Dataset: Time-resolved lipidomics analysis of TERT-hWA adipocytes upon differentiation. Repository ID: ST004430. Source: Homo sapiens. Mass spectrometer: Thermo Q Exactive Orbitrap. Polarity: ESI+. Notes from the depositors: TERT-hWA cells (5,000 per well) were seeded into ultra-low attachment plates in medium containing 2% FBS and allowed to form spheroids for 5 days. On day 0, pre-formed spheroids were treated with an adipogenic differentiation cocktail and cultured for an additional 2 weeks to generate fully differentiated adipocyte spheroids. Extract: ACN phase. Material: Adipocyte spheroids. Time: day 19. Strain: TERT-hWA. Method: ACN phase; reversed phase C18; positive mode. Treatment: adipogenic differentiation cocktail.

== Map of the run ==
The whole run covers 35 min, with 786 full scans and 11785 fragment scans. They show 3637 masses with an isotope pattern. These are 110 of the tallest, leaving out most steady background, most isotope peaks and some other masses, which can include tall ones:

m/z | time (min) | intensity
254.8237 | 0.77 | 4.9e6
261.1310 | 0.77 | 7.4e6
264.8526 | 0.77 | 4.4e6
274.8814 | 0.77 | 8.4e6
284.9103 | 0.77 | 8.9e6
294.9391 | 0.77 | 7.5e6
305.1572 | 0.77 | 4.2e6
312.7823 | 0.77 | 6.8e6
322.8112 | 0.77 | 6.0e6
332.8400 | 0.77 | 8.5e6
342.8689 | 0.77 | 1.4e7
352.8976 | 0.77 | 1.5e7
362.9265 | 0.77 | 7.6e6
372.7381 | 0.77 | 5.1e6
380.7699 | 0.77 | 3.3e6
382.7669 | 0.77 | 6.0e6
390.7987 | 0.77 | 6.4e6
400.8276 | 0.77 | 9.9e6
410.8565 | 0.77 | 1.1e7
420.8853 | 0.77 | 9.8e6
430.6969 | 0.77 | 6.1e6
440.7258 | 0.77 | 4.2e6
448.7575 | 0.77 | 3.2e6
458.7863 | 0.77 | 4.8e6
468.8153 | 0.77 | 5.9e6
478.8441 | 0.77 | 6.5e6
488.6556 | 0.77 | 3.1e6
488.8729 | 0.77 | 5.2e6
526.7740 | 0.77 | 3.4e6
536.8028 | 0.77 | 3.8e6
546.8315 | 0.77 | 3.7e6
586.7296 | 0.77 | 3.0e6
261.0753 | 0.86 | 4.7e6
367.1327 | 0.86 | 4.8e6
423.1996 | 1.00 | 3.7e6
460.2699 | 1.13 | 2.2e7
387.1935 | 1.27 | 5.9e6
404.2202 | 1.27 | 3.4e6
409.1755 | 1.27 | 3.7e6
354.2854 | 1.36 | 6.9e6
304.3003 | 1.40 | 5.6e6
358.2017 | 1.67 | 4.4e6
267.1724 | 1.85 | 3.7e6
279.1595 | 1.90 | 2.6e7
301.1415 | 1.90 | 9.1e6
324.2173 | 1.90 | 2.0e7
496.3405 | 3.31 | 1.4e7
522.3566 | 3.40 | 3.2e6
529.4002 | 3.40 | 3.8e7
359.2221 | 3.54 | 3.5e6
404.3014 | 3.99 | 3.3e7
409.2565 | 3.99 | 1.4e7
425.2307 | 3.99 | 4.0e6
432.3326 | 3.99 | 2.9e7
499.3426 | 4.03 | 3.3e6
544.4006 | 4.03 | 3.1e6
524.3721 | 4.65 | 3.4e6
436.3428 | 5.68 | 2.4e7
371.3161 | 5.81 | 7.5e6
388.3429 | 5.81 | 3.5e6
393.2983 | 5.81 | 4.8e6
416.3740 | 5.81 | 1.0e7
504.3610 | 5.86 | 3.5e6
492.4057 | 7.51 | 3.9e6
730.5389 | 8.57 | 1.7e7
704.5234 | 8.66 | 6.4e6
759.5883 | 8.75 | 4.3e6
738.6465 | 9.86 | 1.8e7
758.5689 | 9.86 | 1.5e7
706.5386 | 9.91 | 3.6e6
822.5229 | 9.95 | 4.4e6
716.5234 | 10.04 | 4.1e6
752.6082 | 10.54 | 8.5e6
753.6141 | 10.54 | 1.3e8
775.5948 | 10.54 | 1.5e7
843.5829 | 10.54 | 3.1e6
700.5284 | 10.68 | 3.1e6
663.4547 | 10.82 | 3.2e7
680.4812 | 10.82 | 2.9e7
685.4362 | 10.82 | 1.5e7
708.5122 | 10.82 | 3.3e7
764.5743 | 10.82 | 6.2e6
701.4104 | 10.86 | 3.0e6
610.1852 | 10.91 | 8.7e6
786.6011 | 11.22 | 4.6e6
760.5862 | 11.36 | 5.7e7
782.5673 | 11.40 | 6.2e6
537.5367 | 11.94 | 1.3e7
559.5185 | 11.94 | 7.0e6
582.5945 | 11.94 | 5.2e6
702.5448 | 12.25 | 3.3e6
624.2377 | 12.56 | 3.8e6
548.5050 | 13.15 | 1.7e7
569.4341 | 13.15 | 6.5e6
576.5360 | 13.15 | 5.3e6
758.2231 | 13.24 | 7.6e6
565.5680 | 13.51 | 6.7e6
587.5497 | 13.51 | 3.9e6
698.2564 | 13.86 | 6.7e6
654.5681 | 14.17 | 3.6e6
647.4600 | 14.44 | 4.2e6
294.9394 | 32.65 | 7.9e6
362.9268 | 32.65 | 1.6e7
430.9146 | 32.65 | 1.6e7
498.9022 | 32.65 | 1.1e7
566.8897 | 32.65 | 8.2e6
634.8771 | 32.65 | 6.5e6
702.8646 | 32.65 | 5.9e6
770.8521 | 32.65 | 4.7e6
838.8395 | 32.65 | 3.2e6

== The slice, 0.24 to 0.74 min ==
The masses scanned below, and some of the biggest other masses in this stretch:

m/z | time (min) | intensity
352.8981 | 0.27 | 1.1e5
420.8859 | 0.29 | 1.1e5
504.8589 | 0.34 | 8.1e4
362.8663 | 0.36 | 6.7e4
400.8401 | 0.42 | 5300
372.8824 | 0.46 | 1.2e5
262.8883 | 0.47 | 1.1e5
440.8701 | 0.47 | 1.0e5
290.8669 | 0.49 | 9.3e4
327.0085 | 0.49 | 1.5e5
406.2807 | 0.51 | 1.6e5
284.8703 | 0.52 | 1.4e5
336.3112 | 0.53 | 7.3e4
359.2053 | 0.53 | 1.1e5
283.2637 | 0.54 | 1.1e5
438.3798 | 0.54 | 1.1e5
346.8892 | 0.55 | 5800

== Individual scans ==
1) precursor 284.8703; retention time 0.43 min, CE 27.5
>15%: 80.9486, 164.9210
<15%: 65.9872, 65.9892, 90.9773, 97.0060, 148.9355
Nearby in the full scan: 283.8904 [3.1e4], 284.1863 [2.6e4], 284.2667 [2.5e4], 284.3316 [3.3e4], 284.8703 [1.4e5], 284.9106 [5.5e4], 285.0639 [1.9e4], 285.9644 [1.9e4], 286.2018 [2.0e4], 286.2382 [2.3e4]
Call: Likely inorganic or metal-containing ion. The spectrum may be mixed.

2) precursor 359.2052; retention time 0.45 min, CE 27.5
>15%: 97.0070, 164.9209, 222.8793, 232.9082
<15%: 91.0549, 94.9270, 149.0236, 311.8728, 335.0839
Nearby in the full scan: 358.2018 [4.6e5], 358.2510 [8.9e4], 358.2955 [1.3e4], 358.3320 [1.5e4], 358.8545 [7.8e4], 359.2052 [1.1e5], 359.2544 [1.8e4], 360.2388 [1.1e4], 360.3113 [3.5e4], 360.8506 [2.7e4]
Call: Ion formula probably C21H28NO4+. The selected precursor is its M+1 isotope peak.

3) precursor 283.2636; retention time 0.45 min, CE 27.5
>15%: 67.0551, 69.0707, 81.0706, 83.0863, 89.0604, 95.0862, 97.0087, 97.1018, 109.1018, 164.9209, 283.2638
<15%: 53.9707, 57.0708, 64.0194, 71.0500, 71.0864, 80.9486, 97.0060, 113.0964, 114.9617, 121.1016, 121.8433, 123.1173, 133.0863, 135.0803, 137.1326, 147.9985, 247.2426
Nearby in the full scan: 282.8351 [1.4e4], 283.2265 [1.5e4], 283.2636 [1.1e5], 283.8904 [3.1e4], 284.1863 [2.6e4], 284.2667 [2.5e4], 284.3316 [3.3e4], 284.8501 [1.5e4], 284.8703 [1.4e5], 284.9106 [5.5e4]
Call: C18H35O2+; most likely C18H34O2 as [M+H]+. No structure assigned. A better scan would help confirm this.
Fragment ions: m/z 57.0708 C4H9+ | m/z 67.0551 C5H7+ | m/z 69.0707 C5H9+ | m/z 71.0500 C4H7O+ | m/z 71.0864 C5H11+ | m/z 81.0706 C6H9+ | m/z 83.0863 C6H11+ | m/z 95.0862 C7H11+ | m/z 97.1018 C7H13+ | m/z 109.1018 C8H13+ | m/z 113.0964 C7H13O+ | m/z 121.1016 C9H13+ | m/z 123.1173 C9H15+ | m/z 137.1326 C10H17+ | m/z 247.2426 C18H31+ loss of 2 H2O | m/z 283.2638 C18H35O2+ (precursor)

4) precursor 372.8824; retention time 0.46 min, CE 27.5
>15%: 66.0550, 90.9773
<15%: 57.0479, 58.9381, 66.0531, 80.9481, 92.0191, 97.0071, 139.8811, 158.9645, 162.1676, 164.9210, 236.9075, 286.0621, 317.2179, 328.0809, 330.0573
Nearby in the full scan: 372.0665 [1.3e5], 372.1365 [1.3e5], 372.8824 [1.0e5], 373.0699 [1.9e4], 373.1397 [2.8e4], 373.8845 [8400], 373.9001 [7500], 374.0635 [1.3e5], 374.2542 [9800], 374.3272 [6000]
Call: Likely inorganic or metal-containing ion.

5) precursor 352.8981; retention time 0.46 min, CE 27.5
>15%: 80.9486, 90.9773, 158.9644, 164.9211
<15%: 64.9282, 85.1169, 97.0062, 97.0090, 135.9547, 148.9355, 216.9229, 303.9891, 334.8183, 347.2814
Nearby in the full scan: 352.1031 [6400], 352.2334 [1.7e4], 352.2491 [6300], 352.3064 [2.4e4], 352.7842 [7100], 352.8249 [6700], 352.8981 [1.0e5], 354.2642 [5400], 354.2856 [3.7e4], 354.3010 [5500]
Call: Likely inorganic or metal-containing ion.

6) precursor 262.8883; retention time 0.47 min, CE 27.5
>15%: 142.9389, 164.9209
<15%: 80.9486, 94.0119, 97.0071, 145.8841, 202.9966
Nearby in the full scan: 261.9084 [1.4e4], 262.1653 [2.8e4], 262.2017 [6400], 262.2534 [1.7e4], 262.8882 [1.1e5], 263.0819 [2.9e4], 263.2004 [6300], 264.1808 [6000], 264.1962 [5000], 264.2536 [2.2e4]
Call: Likely inorganic or metal-containing ion.

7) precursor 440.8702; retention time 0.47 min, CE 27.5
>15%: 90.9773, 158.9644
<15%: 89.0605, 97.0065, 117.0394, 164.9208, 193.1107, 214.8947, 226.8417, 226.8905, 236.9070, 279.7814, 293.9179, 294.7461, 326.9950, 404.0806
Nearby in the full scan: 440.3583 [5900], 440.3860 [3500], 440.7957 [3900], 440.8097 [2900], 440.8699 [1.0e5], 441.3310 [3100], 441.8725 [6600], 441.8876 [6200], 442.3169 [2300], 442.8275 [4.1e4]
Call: Likely inorganic or metal-containing ion.

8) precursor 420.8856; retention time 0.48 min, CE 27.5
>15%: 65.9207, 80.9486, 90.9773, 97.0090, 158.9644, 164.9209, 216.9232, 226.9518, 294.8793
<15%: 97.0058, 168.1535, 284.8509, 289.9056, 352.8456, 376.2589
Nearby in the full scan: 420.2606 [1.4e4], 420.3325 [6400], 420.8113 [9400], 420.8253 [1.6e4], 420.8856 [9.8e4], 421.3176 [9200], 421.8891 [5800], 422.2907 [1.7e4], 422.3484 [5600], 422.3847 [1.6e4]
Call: Likely inorganic or metal-containing ion.

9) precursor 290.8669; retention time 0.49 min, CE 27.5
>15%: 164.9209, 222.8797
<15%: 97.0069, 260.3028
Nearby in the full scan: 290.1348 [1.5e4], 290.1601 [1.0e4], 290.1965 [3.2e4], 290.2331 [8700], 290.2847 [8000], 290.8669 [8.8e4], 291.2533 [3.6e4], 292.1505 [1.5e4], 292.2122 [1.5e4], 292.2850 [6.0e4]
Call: Likely inorganic or metal-containing ion.

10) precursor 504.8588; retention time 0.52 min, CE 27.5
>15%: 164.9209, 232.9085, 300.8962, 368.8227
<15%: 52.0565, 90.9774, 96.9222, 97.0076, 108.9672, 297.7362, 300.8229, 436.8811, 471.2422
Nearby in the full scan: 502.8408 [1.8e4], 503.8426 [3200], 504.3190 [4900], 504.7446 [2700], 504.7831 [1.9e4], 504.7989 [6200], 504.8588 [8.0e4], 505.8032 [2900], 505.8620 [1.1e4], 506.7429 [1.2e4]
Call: Likely inorganic or metal-containing ion.

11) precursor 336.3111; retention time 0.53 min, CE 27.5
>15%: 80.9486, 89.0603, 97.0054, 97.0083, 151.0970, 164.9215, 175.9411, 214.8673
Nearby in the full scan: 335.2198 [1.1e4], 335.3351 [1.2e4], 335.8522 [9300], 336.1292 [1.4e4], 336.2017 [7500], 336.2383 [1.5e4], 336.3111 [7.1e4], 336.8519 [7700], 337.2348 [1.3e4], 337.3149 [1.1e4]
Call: Tentatively Triethylene Glycol Monododecyl Ether, CCCCCCCCCCCCOCCOCCOCCO or a related isomer (C18H38O4, [M+NH4]+). Some main peaks are unassigned, so the spectrum may be mixed.

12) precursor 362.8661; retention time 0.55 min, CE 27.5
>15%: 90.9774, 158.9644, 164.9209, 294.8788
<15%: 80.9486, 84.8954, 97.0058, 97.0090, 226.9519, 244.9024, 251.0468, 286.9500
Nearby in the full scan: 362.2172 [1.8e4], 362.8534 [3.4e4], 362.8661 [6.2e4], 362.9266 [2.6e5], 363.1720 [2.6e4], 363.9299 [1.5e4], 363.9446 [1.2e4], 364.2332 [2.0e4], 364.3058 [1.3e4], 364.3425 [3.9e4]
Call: Likely inorganic or metal-containing ion. The spectrum may be mixed.

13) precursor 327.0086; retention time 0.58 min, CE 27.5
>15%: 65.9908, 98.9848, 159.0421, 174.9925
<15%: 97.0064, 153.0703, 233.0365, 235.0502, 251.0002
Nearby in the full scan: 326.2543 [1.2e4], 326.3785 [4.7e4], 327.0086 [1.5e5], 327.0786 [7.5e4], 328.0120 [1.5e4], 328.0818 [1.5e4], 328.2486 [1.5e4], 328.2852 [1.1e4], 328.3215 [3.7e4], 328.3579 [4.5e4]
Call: Ion formula probably C9H19Cl3O4P+.

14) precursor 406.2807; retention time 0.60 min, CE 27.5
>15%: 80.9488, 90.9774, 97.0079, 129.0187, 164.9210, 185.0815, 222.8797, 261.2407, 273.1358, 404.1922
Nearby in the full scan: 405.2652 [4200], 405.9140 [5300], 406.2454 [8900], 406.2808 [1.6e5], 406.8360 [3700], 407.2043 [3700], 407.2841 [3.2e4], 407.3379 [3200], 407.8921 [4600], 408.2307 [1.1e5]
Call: Ion formula probably C20H40NO7+. Some main peaks are unassigned, so the spectrum may be mixed.

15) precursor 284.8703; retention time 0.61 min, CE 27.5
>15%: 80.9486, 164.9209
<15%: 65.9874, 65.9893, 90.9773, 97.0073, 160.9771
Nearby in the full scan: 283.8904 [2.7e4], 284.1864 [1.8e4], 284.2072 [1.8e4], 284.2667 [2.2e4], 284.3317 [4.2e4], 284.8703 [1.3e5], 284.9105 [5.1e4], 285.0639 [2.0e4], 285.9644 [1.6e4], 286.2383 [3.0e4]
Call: Likely inorganic or metal-containing ion. The spectrum may be mixed.

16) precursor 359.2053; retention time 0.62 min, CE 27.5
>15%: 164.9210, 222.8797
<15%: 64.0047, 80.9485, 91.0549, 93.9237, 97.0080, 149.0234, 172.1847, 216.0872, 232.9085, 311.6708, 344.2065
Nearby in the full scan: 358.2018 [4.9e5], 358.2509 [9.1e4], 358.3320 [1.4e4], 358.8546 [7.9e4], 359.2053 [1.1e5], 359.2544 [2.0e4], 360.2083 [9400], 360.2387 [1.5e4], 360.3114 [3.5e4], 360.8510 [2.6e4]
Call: Ion formula probably C21H28NO4+. The selected precursor is its M+1 isotope peak.

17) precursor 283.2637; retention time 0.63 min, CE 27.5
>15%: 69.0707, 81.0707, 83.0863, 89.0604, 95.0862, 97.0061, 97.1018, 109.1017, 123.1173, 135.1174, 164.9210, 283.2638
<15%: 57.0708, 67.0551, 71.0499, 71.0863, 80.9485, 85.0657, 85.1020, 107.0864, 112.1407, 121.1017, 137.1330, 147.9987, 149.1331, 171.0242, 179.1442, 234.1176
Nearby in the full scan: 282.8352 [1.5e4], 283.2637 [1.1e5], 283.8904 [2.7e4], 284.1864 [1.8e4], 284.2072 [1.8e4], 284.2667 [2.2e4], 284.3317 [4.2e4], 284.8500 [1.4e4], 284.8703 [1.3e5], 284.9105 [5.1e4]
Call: C18H35O2+; most likely C18H34O2 as [M+H]+. No structure assigned.
Fragment ions: m/z 57.0708 C4H9+ | m/z 67.0551 C5H7+ | m/z 69.0707 C5H9+ | m/z 71.0499 C4H7O+ | m/z 71.0863 C5H11+ | m/z 81.0707 C6H9+ | m/z 83.0863 C6H11+ | m/z 85.0657 C5H9O+ | m/z 85.1020 C6H13+ | m/z 95.0862 C7H11+ | m/z 97.1018 C7H13+ | m/z 107.0864 C8H11+ | m/z 109.1017 C8H13+ | m/z 121.1017 C9H13+ | m/z 123.1173 C9H15+ | m/z 135.1174 C10H15+ | m/z 137.1330 C10H17+ | m/z 149.1331 C11H17+ | m/z 283.2638 C18H35O2+ (precursor)

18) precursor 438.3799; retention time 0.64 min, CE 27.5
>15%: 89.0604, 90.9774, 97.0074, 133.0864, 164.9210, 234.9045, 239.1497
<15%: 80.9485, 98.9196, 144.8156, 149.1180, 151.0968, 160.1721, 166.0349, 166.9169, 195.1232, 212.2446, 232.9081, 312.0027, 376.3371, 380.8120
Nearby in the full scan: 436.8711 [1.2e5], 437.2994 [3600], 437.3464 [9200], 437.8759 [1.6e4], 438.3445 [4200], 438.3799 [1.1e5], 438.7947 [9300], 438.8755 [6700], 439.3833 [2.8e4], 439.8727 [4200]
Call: C23H52NO6+; most likely C23H48O6 as [M+NH4]+. No structure assigned. Likely class: Organooxygen compounds.
Fragment ions: m/z 149.1180 C7H17O3+ | m/z 151.0968 C6H15O4+ | m/z 195.1232 C8H19O5+ | m/z 239.1497 C10H23O6+
Possible structures for C23H48O6 [M+NH4]+ (probability): 2-[2-[2-[2-(2-tridecoxyethoxy)ethoxy]ethoxy]ethoxy]ethanol, CCCCCCCCCCCCCOCCOCCOCCOCCOCCO, p=0.15 | CCCCCCCCCCCC(C)OCCOCCOCCOCCOCCO (in silico), p=0.08 | none of these, p=0.77

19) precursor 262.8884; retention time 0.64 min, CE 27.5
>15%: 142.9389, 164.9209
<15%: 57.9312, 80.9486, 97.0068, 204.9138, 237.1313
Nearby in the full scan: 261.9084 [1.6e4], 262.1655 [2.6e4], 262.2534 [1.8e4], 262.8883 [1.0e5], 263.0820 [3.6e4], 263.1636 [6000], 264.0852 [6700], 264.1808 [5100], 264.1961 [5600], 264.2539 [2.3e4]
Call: Likely inorganic or metal-containing ion.

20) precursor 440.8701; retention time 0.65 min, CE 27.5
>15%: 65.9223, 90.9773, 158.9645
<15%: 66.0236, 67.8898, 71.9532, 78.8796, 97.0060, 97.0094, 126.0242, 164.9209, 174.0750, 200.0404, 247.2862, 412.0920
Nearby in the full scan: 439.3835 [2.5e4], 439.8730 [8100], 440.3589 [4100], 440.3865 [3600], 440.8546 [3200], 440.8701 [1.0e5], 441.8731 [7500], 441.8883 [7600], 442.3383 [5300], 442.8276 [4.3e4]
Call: Likely inorganic or metal-containing ion.

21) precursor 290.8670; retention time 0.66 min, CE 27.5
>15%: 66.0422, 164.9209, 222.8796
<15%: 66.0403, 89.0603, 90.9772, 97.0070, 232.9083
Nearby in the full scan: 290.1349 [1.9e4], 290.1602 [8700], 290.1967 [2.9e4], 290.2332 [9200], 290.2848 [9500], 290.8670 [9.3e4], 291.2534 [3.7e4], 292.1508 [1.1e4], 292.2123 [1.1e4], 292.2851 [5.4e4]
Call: Likely inorganic or metal-containing ion.

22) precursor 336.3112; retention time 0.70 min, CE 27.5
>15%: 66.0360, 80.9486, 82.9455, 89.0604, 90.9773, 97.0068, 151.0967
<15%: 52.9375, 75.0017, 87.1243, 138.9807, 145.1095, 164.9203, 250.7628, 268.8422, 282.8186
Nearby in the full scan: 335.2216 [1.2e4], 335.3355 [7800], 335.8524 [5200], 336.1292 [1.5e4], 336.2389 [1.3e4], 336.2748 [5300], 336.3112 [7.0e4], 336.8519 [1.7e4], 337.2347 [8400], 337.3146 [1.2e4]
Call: The ion is C18H42NO4+. A better scan would help confirm this. Some main peaks are unassigned, so the spectrum may be mixed.

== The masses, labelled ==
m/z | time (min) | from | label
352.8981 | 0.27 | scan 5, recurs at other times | probably an inorganic or metal-containing ion (perhaps background, or a peak's tail)
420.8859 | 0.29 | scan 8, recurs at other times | probably an inorganic or metal-containing ion (perhaps background, or a peak's tail)
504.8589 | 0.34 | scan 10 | probably an inorganic or metal-containing ion
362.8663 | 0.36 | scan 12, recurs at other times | probably an inorganic or metal-containing ion (perhaps background, or a peak's tail)
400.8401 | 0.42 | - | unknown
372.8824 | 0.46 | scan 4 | probably an inorganic or metal-containing ion
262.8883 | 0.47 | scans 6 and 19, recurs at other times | probably an inorganic or metal-containing ion (perhaps background, or a peak's tail)
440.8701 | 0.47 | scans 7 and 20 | probably an inorganic or metal-containing ion
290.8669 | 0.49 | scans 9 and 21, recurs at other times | probably an inorganic or metal-containing ion (perhaps background, or a peak's tail)
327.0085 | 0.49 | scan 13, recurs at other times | tentatively C9H19Cl3O4P+ (perhaps background, or a peak's tail)
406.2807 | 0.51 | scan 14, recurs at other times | tentatively C20H40NO7+ (the spectrum may be mixed) (perhaps background, or a peak's tail)
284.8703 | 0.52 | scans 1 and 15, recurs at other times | probably an inorganic or metal-containing ion (perhaps background, or a peak's tail)
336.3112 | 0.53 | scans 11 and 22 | tentatively Triethylene Glycol Monododecyl Ether or an isomer, C18H38O4 [M+NH4]+ (the spectrum may be mixed), usually a lab contaminant
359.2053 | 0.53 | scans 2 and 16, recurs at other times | perhaps an isotope peak of C21H28NO4+ (perhaps background, or a peak's tail)
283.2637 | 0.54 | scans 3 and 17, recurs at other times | probably C18H34O2 [M+H]+ (perhaps background, or a peak's tail)
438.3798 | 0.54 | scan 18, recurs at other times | probably C23H48O6 [M+NH4]+ (perhaps background, or a peak's tail)
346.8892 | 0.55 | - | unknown